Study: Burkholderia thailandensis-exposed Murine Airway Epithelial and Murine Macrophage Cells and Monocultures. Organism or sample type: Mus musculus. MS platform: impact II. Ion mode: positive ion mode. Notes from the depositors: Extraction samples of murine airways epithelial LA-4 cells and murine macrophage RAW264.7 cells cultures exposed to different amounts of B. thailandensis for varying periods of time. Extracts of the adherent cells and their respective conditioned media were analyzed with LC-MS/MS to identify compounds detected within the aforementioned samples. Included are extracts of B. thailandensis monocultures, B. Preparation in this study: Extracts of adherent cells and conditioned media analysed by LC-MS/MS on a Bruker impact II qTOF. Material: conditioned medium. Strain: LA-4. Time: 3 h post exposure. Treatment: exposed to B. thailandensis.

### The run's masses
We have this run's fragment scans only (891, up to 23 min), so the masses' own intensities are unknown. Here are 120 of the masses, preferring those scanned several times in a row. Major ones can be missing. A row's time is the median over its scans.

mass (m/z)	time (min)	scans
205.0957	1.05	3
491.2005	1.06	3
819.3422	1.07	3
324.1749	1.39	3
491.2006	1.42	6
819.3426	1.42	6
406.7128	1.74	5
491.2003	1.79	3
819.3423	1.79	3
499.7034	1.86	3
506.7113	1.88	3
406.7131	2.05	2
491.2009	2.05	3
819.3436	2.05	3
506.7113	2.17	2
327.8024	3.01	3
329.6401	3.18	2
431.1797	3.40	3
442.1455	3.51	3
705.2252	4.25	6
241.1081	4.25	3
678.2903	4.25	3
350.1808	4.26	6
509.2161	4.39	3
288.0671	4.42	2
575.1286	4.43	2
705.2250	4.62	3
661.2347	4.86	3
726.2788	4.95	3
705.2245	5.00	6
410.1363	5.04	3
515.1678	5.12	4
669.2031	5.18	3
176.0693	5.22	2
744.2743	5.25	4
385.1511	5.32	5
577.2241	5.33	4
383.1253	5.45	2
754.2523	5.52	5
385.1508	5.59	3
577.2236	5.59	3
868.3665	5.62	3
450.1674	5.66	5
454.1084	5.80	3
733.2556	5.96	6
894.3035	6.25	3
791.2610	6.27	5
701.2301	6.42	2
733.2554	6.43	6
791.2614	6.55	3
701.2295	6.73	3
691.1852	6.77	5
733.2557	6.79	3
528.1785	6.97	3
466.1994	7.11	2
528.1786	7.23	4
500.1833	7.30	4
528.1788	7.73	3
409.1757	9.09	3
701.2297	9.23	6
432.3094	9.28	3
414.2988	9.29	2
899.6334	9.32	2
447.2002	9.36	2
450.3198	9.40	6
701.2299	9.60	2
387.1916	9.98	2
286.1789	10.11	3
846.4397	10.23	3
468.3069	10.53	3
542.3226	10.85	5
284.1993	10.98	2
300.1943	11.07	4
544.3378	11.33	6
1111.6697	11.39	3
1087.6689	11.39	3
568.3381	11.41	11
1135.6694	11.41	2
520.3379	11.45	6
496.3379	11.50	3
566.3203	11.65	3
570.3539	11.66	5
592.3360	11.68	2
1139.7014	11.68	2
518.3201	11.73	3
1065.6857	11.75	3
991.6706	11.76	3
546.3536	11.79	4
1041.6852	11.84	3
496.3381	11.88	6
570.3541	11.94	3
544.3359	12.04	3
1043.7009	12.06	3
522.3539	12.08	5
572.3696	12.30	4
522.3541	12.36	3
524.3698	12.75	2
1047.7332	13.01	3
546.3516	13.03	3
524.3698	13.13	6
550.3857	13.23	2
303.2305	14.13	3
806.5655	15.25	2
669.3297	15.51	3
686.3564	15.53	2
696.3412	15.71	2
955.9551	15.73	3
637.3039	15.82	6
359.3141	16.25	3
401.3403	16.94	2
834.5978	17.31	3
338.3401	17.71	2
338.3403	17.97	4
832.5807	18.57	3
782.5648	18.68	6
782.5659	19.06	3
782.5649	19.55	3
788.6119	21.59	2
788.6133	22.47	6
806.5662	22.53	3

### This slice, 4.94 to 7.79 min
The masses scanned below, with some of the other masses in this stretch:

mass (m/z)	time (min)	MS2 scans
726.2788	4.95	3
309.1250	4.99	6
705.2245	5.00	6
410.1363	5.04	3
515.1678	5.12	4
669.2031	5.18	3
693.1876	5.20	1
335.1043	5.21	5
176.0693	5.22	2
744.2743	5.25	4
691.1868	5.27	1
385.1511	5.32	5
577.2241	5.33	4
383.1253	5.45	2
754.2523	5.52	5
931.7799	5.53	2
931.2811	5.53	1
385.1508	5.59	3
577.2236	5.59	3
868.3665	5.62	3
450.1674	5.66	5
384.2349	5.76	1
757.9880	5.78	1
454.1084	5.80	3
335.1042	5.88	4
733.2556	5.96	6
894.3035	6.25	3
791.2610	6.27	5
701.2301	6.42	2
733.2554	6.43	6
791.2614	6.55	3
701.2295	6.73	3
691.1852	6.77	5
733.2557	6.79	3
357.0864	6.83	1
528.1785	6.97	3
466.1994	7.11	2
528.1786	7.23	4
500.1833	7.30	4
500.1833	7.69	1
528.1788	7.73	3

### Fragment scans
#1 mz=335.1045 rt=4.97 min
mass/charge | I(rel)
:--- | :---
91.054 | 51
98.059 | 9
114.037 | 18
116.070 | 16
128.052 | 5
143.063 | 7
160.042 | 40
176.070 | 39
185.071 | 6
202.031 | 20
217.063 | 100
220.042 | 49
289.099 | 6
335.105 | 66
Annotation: C16H18N2O4S, [M+H]+: Penicillin G or an isomer (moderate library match). CC1(C)SC2C(NC(=O)Cc3ccccc3)C(=O)N2C1C(=O)O.
Annotated peaks:
- 335.105 = C16H19N2O4S+ (precursor)
- 289.099 = C15H17N2O2S+
- 220.042 = C11H10NO2S+
- 217.063 = C8H13N2O3S+
- 176.070 = C10H10NO2+
- 160.042 = C6H10NO2S+
- 143.063 = C6H11N2S+
- 128.052 = C6H10NS+
- 116.070 = C5H10NO2+
- 114.037 = C5H8NS+
- 98.059 = C5H8NO+
- 91.054 = C7H7+

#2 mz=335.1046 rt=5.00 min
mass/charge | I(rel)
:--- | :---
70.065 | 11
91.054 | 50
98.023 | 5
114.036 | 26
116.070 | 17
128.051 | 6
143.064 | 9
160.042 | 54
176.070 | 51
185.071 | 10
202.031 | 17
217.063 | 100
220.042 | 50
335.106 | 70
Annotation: Tentative: Penicillin G (C16H18N2O4S, [M+H]+), CC1(C)SC2C(NC(=O)Cc3ccccc3)C(=O)N2C1C(=O)O, or a close isomer. Compound class: Carboxylic acids and derivatives.
Annotated peaks:
- 335.106 = C16H19N2O4S+ (precursor)
- 217.063 = C8H13N2O3S+
- 176.070 = C10H10NO2+
- 160.042 = C6H10NO2S+
- 128.051 = C6H10NS+
- 116.070 = C5H10NO2+
- 114.036 = C5H8NS+
- 91.054 = C7H7+
- 70.065 = C4H8N+

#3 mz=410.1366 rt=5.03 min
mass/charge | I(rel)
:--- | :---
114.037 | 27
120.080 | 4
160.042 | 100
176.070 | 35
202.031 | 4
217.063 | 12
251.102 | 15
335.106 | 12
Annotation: Ion C18H24N3O6S+, likely [M+H]+ of C18H23N3O6S; structure open. Class: Carboxylic acids and derivatives.
Possible structures for C18H23N3O6S [M+H]+ (probability):
- CC1(C)SC(C(NC(=O)Cc2ccccc2)C(=O)NCC(=O)O)NC1C(=O)O (in silico) (22%)
- not listed (78%)
Annotated peaks:
- 251.102 = C12H15N2O4+
- 202.031 = C11H8NOS+
- 176.070 = C10H10NO2+
- 160.042 = C6H10NO2S+
- 120.080 = C8H10N+
- 114.037 = C5H8NS+

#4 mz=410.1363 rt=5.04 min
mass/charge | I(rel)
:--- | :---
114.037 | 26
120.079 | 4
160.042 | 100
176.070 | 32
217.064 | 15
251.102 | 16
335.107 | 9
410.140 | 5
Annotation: Ion C18H24N3O6S+, likely [M+H]+ of C18H23N3O6S; structure open. Class: Carboxylic acids and derivatives.
Possible structures for C18H23N3O6S [M+H]+ (probability):
- CC1(C)SC(C(NC(=O)Cc2ccccc2)C(=O)NCC(=O)O)NC1C(=O)O (in silico) (22%)
- not listed (78%)
Annotated peaks:
- 410.140 = C18H24N3O6S+ (precursor)
- 176.070 = C10H10NO2+
- 160.042 = C6H10NO2S+
- 114.037 = C5H8NS+

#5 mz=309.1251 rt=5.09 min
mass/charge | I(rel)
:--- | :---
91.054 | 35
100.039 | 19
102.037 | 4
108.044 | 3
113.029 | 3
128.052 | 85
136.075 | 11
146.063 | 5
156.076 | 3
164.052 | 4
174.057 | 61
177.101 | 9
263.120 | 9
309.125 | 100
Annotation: The ion is C15H21N2O3S+. Class: Carboxylic acids and derivatives.
Annotated peaks:
- 309.125 = C15H21N2O3S+ (precursor)
- 263.120 = C14H19N2OS+
- 177.101 = C10H13N2O+
- 174.057 = C7H12NO2S+
- 164.052 = C9H10NS+
- 146.063 = C6H12NOS+
- 136.075 = C8H10NO+
- 128.052 = C6H10NS+
- 102.037 = C4H8NS+
- 100.039 = C4H6NO2+
- 91.054 = C7H7+

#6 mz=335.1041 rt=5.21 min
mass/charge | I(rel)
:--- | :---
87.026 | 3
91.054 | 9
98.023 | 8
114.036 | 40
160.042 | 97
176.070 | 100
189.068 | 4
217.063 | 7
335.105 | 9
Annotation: C16H18N2O4S, seen as [M+H]+. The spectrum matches Penicillin G, CC1(C)SC2C(NC(=O)Cc3ccccc3)C(=O)N2C1C(=O)O (MSI level 2).
Annotated peaks:
- 335.105 = C16H19N2O4S+ (precursor)
- 176.070 = C10H10NO2+
- 160.042 = C6H10NO2S+
- 114.036 = C5H8NS+
- 98.023 = C4H4NO2+
- 91.054 = C7H7+ benzyl/tropylium
- 87.026 = C4H7S+

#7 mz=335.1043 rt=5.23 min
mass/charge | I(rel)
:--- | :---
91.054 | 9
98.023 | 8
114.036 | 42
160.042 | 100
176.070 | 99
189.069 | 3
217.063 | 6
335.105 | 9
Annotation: [M+H]+ of Penicillin G (C16H18N2O4S); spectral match. CC1(C)SC2C(NC(=O)Cc3ccccc3)C(=O)N2C1C(=O)O.
Annotated peaks:
- 335.105 = C16H19N2O4S+ (precursor)
- 176.070 = C10H10NO2+
- 160.042 = C6H10NO2S+
- 114.036 = C5H8NS+
- 98.023 = C4H4NO2+
- 91.054 = C7H7+ benzyl/tropylium

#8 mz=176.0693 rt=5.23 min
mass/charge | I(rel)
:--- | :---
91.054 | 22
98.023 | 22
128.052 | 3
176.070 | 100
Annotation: The ion is C10H10NO2+. Possibly formed in the source.
Annotated peaks:
- 176.070 = C10H10NO2+ (precursor)
- 98.023 = C4H4NO2+
- 91.054 = C7H7+

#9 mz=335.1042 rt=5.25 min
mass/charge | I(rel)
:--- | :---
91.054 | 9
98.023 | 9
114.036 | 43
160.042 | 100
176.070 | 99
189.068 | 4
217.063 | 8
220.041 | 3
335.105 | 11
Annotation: [M+H]+, C16H18N2O4S, CC1(C)SC2C(NC(=O)Cc3ccccc3)C(=O)N2C1C(=O)O, Penicillin G [level 2].
Annotated peaks:
- 335.105 = C16H19N2O4S+ (precursor)
- 176.070 = C10H10NO2+
- 160.042 = C6H10NO2S+
- 114.036 = C5H8NS+
- 98.023 = C4H4NO2+
- 91.054 = C7H7+ benzyl/tropylium

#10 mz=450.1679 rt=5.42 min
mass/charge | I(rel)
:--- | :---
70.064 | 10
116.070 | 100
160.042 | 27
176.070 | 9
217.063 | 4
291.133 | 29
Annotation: Ion C21H28N3O6S+, likely [M+H]+ of C21H27N3O6S; structure open. Class: Carboxylic acids and derivatives.
Possible structures for C21H27N3O6S [M+H]+ (probability):
- CC1(C)SC(C(NC(=O)Cc2ccccc2)C(=O)N2CCCC2C(=O)O)NC1C(=O)O (in silico) (23%)
- not listed (77%)
Annotated peaks:
- 291.133 = C18H17N3O+•
- 176.070 = C10H10NO2+
- 160.042 = C6H10NO2S+
- 116.070 = C5H10NO2+
- 70.064 = C4H8N+

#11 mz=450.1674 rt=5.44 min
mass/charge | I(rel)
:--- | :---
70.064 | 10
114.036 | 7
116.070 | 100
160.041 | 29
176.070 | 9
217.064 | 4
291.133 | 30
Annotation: Ion C21H28N3O6S+, likely [M+H]+ of C21H27N3O6S; structure open. Class: Carboxylic acids and derivatives.
Possible structures for C21H27N3O6S [M+H]+ (probability):
- CC1(C)SC(C(NC(=O)Cc2ccccc2)C(=O)N2CCCC2C(=O)O)NC1C(=O)O (in silico) (23%)
- not listed (77%)
Annotated peaks:
- 291.133 = C15H19N2O4+
- 217.064 = C16H9O+
- 176.070 = C10H10NO2+
- 160.041 = C6H10NO2S+
- 116.070 = C5H10NO2+
- 114.036 = C5H8NS+
- 70.064 = C4H8N+

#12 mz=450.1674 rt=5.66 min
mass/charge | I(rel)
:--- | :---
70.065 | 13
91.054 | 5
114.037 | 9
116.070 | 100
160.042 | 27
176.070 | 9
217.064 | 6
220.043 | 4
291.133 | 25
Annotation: Ion C21H28N3O6S+, likely [M+H]+ of C21H27N3O6S; structure open. Class: Carboxylic acids and derivatives.
Possible structures for C21H27N3O6S [M+H]+ (probability):
- CC1(C)SC(C(NC(=O)Cc2ccccc2)C(=O)N2CCCC2C(=O)O)NC1C(=O)O (in silico) (23%)
- not listed (77%)
Annotated peaks:
- 291.133 = C15H19N2O4+
- 217.064 = C16H9O+
- 176.070 = C10H10NO2+
- 160.042 = C6H10NO2S+
- 116.070 = C5H10NO2+
- 114.037 = C5H8NS+
- 91.054 = C7H7+
- 70.065 = C4H8N+

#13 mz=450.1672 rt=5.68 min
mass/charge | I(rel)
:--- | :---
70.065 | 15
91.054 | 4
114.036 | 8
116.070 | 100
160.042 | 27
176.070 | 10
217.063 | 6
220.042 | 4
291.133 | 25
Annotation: Ion C21H28N3O6S+, likely [M+H]+ of C21H27N3O6S; structure open.
Possible structures for C21H27N3O6S [M+H]+ (probability):
- CC1(C)SC(C(NC(=O)Cc2ccccc2)C(=O)N2CCCC2C(=O)O)NC1C(=O)O (in silico) (23%)
- not listed (77%)
Annotated peaks:
- 291.133 = C15H19N2O4+
- 220.042 = C11H10NO2S+
- 176.070 = C10H10NO2+
- 160.042 = C6H10NO2S+
- 116.070 = C5H10NO2+
- 114.036 = C5H8NS+
- 91.054 = C7H7+
- 70.065 = C4H8N+

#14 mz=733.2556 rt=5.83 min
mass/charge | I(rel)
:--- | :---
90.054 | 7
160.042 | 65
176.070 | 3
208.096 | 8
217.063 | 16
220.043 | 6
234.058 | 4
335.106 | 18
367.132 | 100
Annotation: The ion is C34H45N4O10S2+. Class: Carboxylic acids and derivatives.
Annotated peaks:
- 234.058 = C12H12NO2S+
- 208.096 = C11H14NO3+
- 160.042 = C6H10NO2S+
- 90.054 = C3H8NO2+

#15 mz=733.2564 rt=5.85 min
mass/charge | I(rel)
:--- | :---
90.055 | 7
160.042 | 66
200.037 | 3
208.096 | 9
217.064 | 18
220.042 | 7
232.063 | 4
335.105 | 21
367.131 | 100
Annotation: The ion is C34H45N4O10S2+. Class: Carboxylic acids and derivatives.
Annotated peaks:
- 232.063 = C9H14NO4S+
- 220.042 = C11H10NO2S+
- 208.096 = C11H14NO3+
- 160.042 = C6H10NO2S+
- 90.055 = C3H8NO2+

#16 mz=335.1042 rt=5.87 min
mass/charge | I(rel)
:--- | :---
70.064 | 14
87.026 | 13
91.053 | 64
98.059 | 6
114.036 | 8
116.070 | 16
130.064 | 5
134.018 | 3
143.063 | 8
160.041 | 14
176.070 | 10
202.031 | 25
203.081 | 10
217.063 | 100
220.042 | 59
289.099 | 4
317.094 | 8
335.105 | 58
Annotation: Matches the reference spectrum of Penicillin G. Formula C16H18N2O4S, ion [M+H]+, structure CC1(C)SC2C(NC(=O)Cc3ccccc3)C(=O)N2C1C(=O)O.
Annotated peaks:
- 335.105 = C16H19N2O4S+ (precursor)
- 317.094 = C16H17N2O3S+
- 289.099 = C15H17N2O2S+
- 220.042 = C11H10NO2S+
- 217.063 = C8H13N2O3S+ (*NC1C(=O)N2C1SC(C)(C)C2C(=O)O)
- 203.081 = C11H11N2O2+
- 176.070 = C10H10NO2+
- 160.041 = C6H10NO2S+
- 143.063 = C6H11N2S+
- 130.064 = C9H8N+
- 116.070 = C5H10NO2+
- 114.036 = C5H8NS+
- 98.059 = C5H8NO+
- 91.053 = C7H7+ benzyl/tropylium
- 87.026 = C4H7S+
- 70.064 = C4H8N+

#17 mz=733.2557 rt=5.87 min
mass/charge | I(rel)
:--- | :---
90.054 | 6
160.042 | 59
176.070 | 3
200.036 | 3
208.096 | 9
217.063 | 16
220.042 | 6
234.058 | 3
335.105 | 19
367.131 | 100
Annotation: The ion is C34H45N4O10S2+. Class: Carboxylic acids and derivatives.
Annotated peaks:
- 220.042 = C11H10NO2S+
- 208.096 = C11H14NO3+
- 160.042 = C6H10NO2S+
- 90.054 = C3H8NO2+

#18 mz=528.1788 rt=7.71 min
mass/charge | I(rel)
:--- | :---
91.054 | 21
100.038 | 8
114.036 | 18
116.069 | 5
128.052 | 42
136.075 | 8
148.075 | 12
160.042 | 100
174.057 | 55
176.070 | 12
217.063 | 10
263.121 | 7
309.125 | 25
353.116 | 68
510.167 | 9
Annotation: Ion C26H30N3O7S+, likely [M+H]+ of C26H29N3O7S; structure open. Class: Peptidomimetics.
Possible structures for C26H29N3O7S [M+H]+ (probability):
- CC1(C)SC(C(NC(=O)Cc2ccccc2)C(=O)O)N(C(=O)CNC(=O)Cc2ccccc2)C1C(=O)O (19%)
- not listed (81%)
Annotated peaks:
- 510.167 = C26H28N3O6S+
- 263.121 = C14H19N2OS+
- 176.070 = C10H10NO2+
- 174.057 = C7H12NO2S+
- 160.042 = C6H10NO2S+
- 148.075 = C9H10NO+
- 136.075 = C8H10NO+
- 128.052 = C6H10NS+
- 116.069 = C5H10NO2+
- 114.036 = C5H8NS+
- 100.038 = C4H6NO2+
- 91.054 = C7H7+

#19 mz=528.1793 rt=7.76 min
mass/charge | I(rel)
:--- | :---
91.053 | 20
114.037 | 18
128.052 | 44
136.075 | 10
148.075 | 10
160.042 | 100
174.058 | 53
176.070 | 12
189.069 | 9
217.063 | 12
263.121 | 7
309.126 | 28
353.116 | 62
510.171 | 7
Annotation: Ion C26H30N3O7S+, likely [M+H]+ of C26H29N3O7S; structure open. Class: Peptidomimetics.
Possible structures for C26H29N3O7S [M+H]+ (probability):
- CC1(C)SC(C(NC(=O)Cc2ccccc2)C(=O)O)N(C(=O)CNC(=O)Cc2ccccc2)C1C(=O)O (19%)
- not listed (81%)
Annotated peaks:
- 263.121 = C10H19N2O6+
- 189.069 = C15H9+
- 176.070 = C10H10NO2+
- 174.058 = C7H12NO2S+
- 160.042 = C6H10NO2S+
- 148.075 = C9H10NO+
- 136.075 = C8H10NO+
- 128.052 = C6H10NS+
- 114.037 = C5H8NS+
- 91.053 = C7H7+

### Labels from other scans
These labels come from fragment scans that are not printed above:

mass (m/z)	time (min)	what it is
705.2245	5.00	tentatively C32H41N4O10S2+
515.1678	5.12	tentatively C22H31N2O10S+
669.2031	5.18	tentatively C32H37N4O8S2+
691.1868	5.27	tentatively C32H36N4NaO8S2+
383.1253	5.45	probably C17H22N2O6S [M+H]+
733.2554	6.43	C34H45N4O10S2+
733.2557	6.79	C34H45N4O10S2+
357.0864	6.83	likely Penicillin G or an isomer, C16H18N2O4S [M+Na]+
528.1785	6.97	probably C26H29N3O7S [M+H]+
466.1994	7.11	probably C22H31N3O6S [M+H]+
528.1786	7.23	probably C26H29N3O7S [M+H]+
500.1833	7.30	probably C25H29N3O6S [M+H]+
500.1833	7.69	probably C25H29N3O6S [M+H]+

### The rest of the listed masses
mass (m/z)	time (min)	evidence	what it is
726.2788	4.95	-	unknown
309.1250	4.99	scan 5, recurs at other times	C15H21N2O3S+ (perhaps background, or a peak's tail)
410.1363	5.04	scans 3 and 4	probably C18H23N3O6S [M+H]+
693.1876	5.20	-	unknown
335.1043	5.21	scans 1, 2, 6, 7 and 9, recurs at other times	putatively Penicillin G, C16H18N2O4S [M+H]+ (perhaps background, or a peak's tail)
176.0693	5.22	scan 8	C10H10NO2+
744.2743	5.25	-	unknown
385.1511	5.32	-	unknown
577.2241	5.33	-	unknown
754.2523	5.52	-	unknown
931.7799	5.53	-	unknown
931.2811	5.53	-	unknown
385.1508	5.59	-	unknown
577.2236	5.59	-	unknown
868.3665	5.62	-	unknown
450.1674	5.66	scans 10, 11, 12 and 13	probably C21H27N3O6S [M+H]+
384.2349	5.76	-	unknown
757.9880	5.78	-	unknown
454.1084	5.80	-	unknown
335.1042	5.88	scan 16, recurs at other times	putatively Penicillin G, C16H18N2O4S [M+H]+ (perhaps background, or a peak's tail)
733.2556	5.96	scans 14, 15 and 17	C34H45N4O10S2+
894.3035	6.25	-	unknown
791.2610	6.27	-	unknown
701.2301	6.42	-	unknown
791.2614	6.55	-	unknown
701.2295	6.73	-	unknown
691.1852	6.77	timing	probably [2M+Na]+ of the molecule that gives 357.0864 (likely Penicillin G or an isomer)
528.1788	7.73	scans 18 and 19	probably C26H29N3O7S [M+H]+

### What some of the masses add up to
- At 6.83 min, 2 masses probably come from one molecule, likely Penicillin G or an isomer (C16H18N2O4S): 357.0864 [M+Na]+ and 691.1852 [2M+Na]+.